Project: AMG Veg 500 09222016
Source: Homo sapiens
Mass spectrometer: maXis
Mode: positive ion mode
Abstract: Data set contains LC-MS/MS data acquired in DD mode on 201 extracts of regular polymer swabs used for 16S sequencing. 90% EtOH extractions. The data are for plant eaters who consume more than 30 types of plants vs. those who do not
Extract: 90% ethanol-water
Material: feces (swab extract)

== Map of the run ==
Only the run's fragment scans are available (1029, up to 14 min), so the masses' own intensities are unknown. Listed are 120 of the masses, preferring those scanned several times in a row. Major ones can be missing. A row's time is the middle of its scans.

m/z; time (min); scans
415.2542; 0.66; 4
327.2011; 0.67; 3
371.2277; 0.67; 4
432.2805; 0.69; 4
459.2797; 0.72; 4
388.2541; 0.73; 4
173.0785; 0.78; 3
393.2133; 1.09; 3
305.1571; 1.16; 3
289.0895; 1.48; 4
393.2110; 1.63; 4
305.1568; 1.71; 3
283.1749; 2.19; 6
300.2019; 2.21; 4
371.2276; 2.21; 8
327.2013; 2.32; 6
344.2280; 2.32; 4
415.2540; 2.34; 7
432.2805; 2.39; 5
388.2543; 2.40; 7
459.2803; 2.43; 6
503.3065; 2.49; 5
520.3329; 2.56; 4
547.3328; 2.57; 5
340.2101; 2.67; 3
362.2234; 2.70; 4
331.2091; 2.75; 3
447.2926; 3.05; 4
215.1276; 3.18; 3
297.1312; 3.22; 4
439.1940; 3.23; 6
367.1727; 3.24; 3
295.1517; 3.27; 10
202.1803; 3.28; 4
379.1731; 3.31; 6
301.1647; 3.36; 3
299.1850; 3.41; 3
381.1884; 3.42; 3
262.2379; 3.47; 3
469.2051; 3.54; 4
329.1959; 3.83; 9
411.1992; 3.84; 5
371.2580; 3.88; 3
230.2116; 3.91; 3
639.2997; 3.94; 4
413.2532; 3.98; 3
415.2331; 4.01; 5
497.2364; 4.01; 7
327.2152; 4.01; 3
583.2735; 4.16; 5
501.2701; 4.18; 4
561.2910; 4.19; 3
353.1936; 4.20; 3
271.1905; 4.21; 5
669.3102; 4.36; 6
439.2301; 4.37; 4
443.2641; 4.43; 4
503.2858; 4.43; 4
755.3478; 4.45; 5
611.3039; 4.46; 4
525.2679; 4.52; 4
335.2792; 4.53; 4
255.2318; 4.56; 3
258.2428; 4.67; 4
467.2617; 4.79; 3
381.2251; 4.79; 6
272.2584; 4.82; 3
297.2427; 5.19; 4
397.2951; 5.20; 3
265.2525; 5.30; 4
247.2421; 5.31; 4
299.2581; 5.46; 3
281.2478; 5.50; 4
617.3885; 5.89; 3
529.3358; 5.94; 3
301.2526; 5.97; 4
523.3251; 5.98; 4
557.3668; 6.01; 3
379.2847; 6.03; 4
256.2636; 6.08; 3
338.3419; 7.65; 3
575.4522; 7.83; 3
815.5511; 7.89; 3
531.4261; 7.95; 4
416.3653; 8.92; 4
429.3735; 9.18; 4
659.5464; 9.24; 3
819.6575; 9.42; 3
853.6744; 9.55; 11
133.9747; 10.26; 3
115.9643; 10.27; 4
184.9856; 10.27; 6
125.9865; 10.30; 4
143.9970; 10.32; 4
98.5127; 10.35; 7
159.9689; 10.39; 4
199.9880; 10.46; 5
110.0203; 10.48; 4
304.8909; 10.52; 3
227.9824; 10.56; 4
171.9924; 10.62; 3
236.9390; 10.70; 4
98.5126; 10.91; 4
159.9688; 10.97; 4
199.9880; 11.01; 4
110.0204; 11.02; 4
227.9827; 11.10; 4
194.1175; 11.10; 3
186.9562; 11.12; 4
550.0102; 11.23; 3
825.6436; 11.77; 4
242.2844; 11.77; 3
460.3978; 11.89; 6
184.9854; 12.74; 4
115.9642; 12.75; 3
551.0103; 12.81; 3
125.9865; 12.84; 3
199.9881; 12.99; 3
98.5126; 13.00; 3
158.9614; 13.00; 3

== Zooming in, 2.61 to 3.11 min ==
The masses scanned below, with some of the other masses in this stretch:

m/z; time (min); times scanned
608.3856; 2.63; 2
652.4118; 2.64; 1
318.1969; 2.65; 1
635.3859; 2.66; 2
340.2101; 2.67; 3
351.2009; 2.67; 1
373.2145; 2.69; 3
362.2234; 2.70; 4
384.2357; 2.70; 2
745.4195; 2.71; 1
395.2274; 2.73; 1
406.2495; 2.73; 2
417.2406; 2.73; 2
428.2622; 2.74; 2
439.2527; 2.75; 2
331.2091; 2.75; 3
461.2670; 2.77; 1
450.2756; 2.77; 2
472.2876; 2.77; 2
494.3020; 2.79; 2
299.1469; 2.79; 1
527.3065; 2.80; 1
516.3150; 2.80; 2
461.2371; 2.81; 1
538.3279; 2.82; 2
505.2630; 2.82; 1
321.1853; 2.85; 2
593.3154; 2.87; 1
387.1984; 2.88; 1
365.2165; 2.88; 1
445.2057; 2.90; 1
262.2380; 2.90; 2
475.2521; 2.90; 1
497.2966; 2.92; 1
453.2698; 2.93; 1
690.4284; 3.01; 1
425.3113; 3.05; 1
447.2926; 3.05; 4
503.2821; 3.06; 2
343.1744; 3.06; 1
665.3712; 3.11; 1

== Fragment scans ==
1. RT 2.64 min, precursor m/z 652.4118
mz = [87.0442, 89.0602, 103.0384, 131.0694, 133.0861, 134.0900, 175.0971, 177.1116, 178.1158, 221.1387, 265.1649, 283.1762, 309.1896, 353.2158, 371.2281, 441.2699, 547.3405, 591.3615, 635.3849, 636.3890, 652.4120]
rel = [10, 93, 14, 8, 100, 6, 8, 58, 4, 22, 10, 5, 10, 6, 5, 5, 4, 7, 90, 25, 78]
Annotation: Formula C28H58O15, ion [M+NH4]+. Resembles HO-PEG14-OH (OCCOCCOCCOCCOCCOCCOCCOCCOCCOCCOCCOCCOCCOCCO) but not peak for peak; possibly an isomer.
Peaks: 652.4120 precursor; 635.3849 C28H59O15+; 221.1387 C10H21O5+; 177.1116 C8H17O4+; 175.0971 C8H15O4+; 133.0861 C6H13O3+; 89.0602 C4H9O2+; 87.0442 C4H7O2+

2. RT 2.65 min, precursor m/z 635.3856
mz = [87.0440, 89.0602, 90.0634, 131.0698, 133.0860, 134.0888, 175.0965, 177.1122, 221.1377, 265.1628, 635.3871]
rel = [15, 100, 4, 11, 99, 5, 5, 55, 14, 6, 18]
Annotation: Appears at about the same time as scan 1, and the two masses fit one molecule, C28H58O15, as [M+NH4]+ there and [M+H]+ here. The ion is then C28H59O15+.
Peaks: 635.3871 precursor; 221.1377 C10H21O5+; 177.1122 C8H17O4+; 175.0965 C8H15O4+; 133.0860 C6H13O3+; 131.0698 C6H11O3+; 89.0602 C4H9O2+; 87.0440 C4H7O2+

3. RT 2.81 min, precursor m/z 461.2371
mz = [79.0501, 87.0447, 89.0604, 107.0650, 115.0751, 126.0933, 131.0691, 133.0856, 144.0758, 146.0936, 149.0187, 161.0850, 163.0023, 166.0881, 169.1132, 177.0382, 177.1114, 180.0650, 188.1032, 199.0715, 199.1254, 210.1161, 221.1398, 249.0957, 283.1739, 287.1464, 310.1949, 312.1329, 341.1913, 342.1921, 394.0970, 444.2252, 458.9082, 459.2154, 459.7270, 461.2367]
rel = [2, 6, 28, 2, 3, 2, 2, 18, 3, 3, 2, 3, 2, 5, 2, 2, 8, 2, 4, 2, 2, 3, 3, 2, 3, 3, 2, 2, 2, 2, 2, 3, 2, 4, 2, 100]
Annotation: Low-mass fragments fit 89.0604 C4H9O2+, 87.0447 C4H7O2+. Possible markers: 89.0604 (polyethylene glycol unit).

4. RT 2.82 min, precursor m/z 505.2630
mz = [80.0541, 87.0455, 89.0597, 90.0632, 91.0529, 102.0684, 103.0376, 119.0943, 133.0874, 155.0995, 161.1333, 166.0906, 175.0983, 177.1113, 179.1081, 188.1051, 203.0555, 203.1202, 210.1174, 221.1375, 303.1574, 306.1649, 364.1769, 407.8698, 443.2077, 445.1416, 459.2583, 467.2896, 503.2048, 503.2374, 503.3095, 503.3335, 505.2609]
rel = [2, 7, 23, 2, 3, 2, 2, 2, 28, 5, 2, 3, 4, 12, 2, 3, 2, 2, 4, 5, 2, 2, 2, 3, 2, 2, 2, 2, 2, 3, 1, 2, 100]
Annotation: Low-mass fragments fit 161.1333 C12H17+, 89.0597 C4H9O2+. Possible markers: 89.0597 (polyethylene glycol unit).

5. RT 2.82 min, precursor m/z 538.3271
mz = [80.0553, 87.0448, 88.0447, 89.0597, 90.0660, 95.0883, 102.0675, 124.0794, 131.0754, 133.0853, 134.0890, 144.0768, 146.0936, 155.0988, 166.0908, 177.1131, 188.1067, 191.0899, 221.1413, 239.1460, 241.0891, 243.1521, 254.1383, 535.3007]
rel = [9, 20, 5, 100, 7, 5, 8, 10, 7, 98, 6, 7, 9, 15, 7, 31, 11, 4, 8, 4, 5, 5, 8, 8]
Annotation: Low-mass fragments fit 144.0768 C5H10N3O2+, 89.0597 C4H9O2+, 87.0448 C4H7O2+. Possible markers: 89.0597 (polyethylene glycol unit).

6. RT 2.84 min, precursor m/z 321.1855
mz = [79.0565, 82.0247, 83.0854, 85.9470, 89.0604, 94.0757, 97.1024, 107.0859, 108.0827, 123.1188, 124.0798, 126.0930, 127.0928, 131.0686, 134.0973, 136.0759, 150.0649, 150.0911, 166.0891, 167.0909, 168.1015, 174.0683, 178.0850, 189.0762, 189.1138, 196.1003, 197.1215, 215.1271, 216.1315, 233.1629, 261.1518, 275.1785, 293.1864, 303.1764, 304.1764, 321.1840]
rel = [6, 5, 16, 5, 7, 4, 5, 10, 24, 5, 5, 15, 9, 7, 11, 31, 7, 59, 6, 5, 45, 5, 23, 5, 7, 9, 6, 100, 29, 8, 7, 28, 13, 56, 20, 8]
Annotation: Neutral losses: H2O to 303.1764. Low-mass fragments fit 134.0973 C9H12N+, 107.0859 C8H11+, 89.0604 C4H9O2+, 83.0854 C6H11+.

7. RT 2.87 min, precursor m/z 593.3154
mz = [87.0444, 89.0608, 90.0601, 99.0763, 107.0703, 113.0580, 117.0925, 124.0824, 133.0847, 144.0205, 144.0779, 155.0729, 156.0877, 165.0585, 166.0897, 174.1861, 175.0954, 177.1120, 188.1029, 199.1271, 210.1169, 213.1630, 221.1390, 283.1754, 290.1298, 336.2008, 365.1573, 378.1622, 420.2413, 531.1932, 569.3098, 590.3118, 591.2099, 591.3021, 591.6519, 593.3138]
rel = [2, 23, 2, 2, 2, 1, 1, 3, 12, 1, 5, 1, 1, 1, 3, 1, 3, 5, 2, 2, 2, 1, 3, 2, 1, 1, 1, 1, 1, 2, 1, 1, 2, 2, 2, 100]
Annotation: Low-mass fragments fit 107.0703 C4H11O3+, 87.0444 C4H7O2+.

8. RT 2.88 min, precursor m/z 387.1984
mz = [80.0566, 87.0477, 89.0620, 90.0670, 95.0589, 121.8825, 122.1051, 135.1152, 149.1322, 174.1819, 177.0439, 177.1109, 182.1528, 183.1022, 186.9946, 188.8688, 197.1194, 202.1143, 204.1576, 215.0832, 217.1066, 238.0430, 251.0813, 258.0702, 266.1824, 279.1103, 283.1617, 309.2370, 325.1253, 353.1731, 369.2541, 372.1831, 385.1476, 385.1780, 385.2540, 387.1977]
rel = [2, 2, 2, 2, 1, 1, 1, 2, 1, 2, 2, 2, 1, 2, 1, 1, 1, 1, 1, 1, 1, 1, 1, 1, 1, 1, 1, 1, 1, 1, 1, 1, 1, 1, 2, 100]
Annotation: Ion formula C17H32NaO8+; adduct and structure open. This ion alone may not settle the call.

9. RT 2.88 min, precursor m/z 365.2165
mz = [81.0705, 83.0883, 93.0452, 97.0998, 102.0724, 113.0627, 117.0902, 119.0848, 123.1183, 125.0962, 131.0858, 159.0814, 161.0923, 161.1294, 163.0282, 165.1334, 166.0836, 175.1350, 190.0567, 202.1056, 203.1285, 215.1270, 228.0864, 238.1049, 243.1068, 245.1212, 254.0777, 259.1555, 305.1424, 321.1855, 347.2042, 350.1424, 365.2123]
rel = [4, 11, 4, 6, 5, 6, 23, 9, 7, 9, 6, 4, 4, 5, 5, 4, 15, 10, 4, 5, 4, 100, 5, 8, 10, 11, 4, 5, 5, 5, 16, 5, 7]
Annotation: Ion formula C17H33O8+; adduct and structure open. A better scan would help confirm this.

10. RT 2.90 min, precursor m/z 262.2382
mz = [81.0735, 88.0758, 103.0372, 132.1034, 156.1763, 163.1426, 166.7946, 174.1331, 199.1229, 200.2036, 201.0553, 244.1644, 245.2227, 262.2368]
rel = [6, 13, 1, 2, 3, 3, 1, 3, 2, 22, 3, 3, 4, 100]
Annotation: Ion formula C14H32NO3+; adduct and structure open. A better scan would help confirm this.

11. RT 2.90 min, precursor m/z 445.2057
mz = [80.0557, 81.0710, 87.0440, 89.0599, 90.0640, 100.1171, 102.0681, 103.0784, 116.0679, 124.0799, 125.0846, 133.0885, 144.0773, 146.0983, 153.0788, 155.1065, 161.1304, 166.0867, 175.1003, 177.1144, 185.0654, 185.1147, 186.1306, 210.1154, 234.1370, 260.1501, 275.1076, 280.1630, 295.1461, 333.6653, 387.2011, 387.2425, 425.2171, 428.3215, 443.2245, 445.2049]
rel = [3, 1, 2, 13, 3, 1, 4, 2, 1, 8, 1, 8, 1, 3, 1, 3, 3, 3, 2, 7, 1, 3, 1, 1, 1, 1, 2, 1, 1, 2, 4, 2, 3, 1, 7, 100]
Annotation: Low-mass fragments fit 89.0599 C4H9O2+, 87.0440 C4H7O2+. Possible markers: 89.0599 (polyethylene glycol unit).

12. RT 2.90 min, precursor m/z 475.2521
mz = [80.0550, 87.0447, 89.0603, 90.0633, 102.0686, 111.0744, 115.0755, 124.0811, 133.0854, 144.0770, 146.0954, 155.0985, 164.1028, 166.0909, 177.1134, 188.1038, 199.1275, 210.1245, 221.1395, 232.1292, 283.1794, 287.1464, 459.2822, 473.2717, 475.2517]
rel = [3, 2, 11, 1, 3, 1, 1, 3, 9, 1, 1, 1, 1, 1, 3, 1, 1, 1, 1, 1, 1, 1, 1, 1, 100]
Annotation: Best ion formula, uncertain: C21H40NaO10+. This ion alone may not settle the call. (p = 0.72).
Peaks: 475.2517 precursor; 287.1464 C12H24NaO6+; 221.1395 C10H21O5+; 177.1134 C8H17O4+; 133.0854 C6H13O3+; 115.0755 C6H11O2+; 89.0603 C4H9O2+; 87.0447 C4H7O2+

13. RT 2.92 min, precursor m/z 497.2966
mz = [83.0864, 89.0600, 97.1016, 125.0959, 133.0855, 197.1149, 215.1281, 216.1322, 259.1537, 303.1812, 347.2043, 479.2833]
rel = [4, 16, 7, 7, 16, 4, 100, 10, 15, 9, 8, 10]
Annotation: Likely formula C23H44O11 ([M+H]+, ion C23H45O11+). (p = 0.84).
Ranked candidates for C23H44O11 [M+H]+: O=C(CCCCCCCC(=O)OCCOCCOCCOCCO)OCCOCCOCCO (in silico): 8%; O=C(O)CCCCCCCC(=O)OCCOCCOCCOCCOCCOCCOCCO (in silico): 5%; not listed: 87%
Peaks: 303.1812 C15H27O6+; 259.1537 C13H23O5+; 215.1281 C11H19O4+; 133.0855 C6H13O3+; 125.0959 C8H13O+; 97.1016 C7H13+; 89.0600 C4H9O2+; 83.0864 C6H11+

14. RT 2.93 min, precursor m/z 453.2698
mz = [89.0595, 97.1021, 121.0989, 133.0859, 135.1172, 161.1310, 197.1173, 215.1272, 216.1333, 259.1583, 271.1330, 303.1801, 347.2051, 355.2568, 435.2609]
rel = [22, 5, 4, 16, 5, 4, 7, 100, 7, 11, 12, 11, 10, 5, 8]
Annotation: Likely formula C21H40O10 ([M+H]+, ion C21H41O10+). (p = 0.82).
Ranked candidates for C21H40O10 [M+H]+: O=C(O)CCCCCCCC(=O)OCCOCCOCCOCCOCCOCCO (in silico): 20%; not listed: 80%
Peaks: 435.2609 C21H39O9+; 303.1801 C15H27O6+; 215.1272 C11H19O4+; 197.1173 C11H17O3+; 135.1172 C10H15+; 133.0859 C6H13O3+; 97.1021 C7H13+; 89.0595 C4H9O2+

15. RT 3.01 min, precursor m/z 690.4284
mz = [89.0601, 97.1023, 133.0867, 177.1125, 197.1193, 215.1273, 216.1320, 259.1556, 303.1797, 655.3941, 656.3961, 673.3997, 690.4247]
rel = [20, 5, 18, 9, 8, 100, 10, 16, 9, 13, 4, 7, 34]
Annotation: Likely formula C31H60O15 ([M+NH4]+, ion C31H64NO15+). (p = 0.92).
Ranked candidates for C31H60O15 [M+NH4]+: O=C(O)CCCCCCCC(=O)OCCOCCOCCOCCOCCOCCOCCOCCOCCOCCOCCO (in silico): 19%; not listed: 81%
Peaks: 690.4247 precursor; 673.3997 C31H61O15+; 303.1797 C15H27O6+; 215.1273 C11H19O4+; 177.1125 C8H17O4+; 133.0867 C6H13O3+; 89.0601 C4H9O2+

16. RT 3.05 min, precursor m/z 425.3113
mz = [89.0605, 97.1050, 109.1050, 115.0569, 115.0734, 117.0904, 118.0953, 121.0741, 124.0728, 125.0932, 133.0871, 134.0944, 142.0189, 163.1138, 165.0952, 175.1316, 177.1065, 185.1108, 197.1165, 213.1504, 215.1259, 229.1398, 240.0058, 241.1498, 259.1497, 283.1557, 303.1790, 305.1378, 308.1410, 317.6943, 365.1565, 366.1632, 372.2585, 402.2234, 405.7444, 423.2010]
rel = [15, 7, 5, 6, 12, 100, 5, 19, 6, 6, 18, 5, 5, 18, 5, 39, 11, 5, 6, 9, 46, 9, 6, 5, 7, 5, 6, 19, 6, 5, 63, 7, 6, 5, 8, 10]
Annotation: Tentatively PPG (7), CC(O)COC(C)COC(C)COC(C)COC(C)COC(C)COC(C)CO (C21H44O8, [M+H]+).

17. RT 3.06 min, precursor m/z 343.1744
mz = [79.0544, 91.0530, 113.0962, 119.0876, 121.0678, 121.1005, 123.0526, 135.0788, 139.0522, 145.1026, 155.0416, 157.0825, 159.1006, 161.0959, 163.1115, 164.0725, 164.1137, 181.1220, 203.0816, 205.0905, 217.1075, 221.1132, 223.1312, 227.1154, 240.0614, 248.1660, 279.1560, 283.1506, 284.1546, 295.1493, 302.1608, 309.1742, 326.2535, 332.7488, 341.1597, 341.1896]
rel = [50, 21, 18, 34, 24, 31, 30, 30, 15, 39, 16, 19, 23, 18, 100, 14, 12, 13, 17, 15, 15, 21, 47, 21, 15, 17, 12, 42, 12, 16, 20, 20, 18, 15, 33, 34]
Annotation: Best ion formula, uncertain: C17H27O7+. A better scan would help confirm this.

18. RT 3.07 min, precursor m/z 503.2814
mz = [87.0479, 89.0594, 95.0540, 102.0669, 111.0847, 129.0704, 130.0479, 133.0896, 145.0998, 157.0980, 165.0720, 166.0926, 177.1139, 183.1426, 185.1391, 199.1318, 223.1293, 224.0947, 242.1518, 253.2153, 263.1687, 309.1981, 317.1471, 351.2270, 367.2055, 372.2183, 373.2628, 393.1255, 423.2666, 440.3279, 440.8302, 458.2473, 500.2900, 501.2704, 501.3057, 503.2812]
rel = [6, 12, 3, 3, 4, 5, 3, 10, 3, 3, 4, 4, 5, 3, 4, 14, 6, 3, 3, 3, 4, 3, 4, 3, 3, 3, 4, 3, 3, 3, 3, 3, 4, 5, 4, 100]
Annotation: Low-mass fragments fit 129.0704 C10H9+, 89.0594 C4H9O2+. Possible markers: 89.0594 (polyethylene glycol unit).

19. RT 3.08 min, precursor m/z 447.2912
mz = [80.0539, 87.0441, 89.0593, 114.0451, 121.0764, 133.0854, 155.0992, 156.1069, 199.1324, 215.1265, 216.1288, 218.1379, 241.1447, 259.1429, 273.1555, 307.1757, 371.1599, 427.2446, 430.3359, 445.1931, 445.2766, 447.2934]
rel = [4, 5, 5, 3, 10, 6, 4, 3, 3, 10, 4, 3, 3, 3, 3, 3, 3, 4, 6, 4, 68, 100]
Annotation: Comes out with scan 16, and the two masses fit one molecule, C21H44O8, as [M+H]+ there and [M+Na]+ here. Going by this scan only: Low-mass fragments fit 121.0764 C7H9N2+, 89.0593 C4H9O2+, 87.0441 C4H7O2+.

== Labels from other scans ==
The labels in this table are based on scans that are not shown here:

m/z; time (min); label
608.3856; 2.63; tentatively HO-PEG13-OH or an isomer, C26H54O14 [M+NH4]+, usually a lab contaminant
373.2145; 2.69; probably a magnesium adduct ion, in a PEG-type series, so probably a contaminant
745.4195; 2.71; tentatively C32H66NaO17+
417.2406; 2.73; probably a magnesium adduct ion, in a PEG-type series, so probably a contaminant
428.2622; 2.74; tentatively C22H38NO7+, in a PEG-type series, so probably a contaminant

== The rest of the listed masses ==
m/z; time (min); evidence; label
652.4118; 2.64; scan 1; tentatively HO-PEG14-OH or an isomer, C28H58O15 [M+NH4]+, usually a lab contaminant
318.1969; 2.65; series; likely an ethoxylated polymer, one of a series 44.026 Da apart in neutral mass
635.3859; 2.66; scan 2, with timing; probably [M+H]+ of the molecule that gives 652.4118 (tentatively HO-PEG14-OH or an isomer), usually a lab contaminant
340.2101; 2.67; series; likely an ethoxylated polymer, one of a series 44.026 Da apart in neutral mass
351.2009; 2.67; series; likely an ethoxylated polymer, one of a series 44.026 Da apart in neutral mass
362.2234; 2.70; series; likely an ethoxylated polymer, one of a series 44.026 Da apart in neutral mass
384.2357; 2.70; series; likely an ethoxylated polymer, one of a series 44.026 Da apart in neutral mass
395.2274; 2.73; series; likely an ethoxylated polymer, one of a series 44.026 Da apart in neutral mass
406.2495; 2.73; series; likely an ethoxylated polymer, one of a series 44.026 Da apart in neutral mass
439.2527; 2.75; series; likely an ethoxylated polymer, one of a series 44.026 Da apart in neutral mass
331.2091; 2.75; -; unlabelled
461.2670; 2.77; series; likely an ethoxylated polymer, one of a series 44.026 Da apart in neutral mass
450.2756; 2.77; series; likely an ethoxylated polymer, one of a series 44.026 Da apart in neutral mass
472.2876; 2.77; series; likely an ethoxylated polymer, one of a series 44.026 Da apart in neutral mass
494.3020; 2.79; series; likely an ethoxylated polymer, one of a series 44.026 Da apart in neutral mass
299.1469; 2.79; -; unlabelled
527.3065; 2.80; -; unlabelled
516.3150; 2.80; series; likely an ethoxylated polymer, one of a series 44.026 Da apart in neutral mass
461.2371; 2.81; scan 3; unlabelled
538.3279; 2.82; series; likely an ethoxylated polymer, one of a series 44.026 Da apart in neutral mass
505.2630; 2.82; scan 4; unlabelled
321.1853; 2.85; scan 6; unlabelled
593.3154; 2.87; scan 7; unlabelled
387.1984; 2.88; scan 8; probably C17H32NaO8+
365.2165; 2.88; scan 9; probably C17H33O8+
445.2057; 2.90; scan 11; unlabelled
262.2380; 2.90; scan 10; probably C14H32NO3+
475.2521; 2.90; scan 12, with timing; probably [M+Na]+ of the molecule that gives 453.2698 (C21H40O10)
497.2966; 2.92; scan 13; probably C23H44O11 [M+H]+
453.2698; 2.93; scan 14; probably C21H40O10 [M+H]+
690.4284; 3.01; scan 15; probably C31H60O15 [M+NH4]+
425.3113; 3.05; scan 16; tentatively PPG (7), C21H44O8 [M+H]+, usually a lab contaminant
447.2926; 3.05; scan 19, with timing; probably [M+Na]+ of the molecule that gives 425.3113 (tentatively PPG (7)), usually a lab contaminant
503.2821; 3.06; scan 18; unlabelled
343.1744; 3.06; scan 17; tentatively C17H27O7+
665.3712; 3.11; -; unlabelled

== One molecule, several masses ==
- At 2.64 min, 2 masses probably come from one molecule, tentatively HO-PEG14-OH or an isomer (C28H58O15), usually a lab contaminant: 652.4118 [M+NH4]+ and 635.3859 [M+H]+.
- At 2.93 min, 2 masses probably come from one molecule, C21H40O10: 453.2698 [M+H]+ and 475.2521 [M+Na]+.
- At 3.05 min, 2 masses probably come from one molecule, tentatively PPG (7) (C21H44O8), usually a lab contaminant: 425.3113 [M+H]+ and 447.2926 [M+Na]+.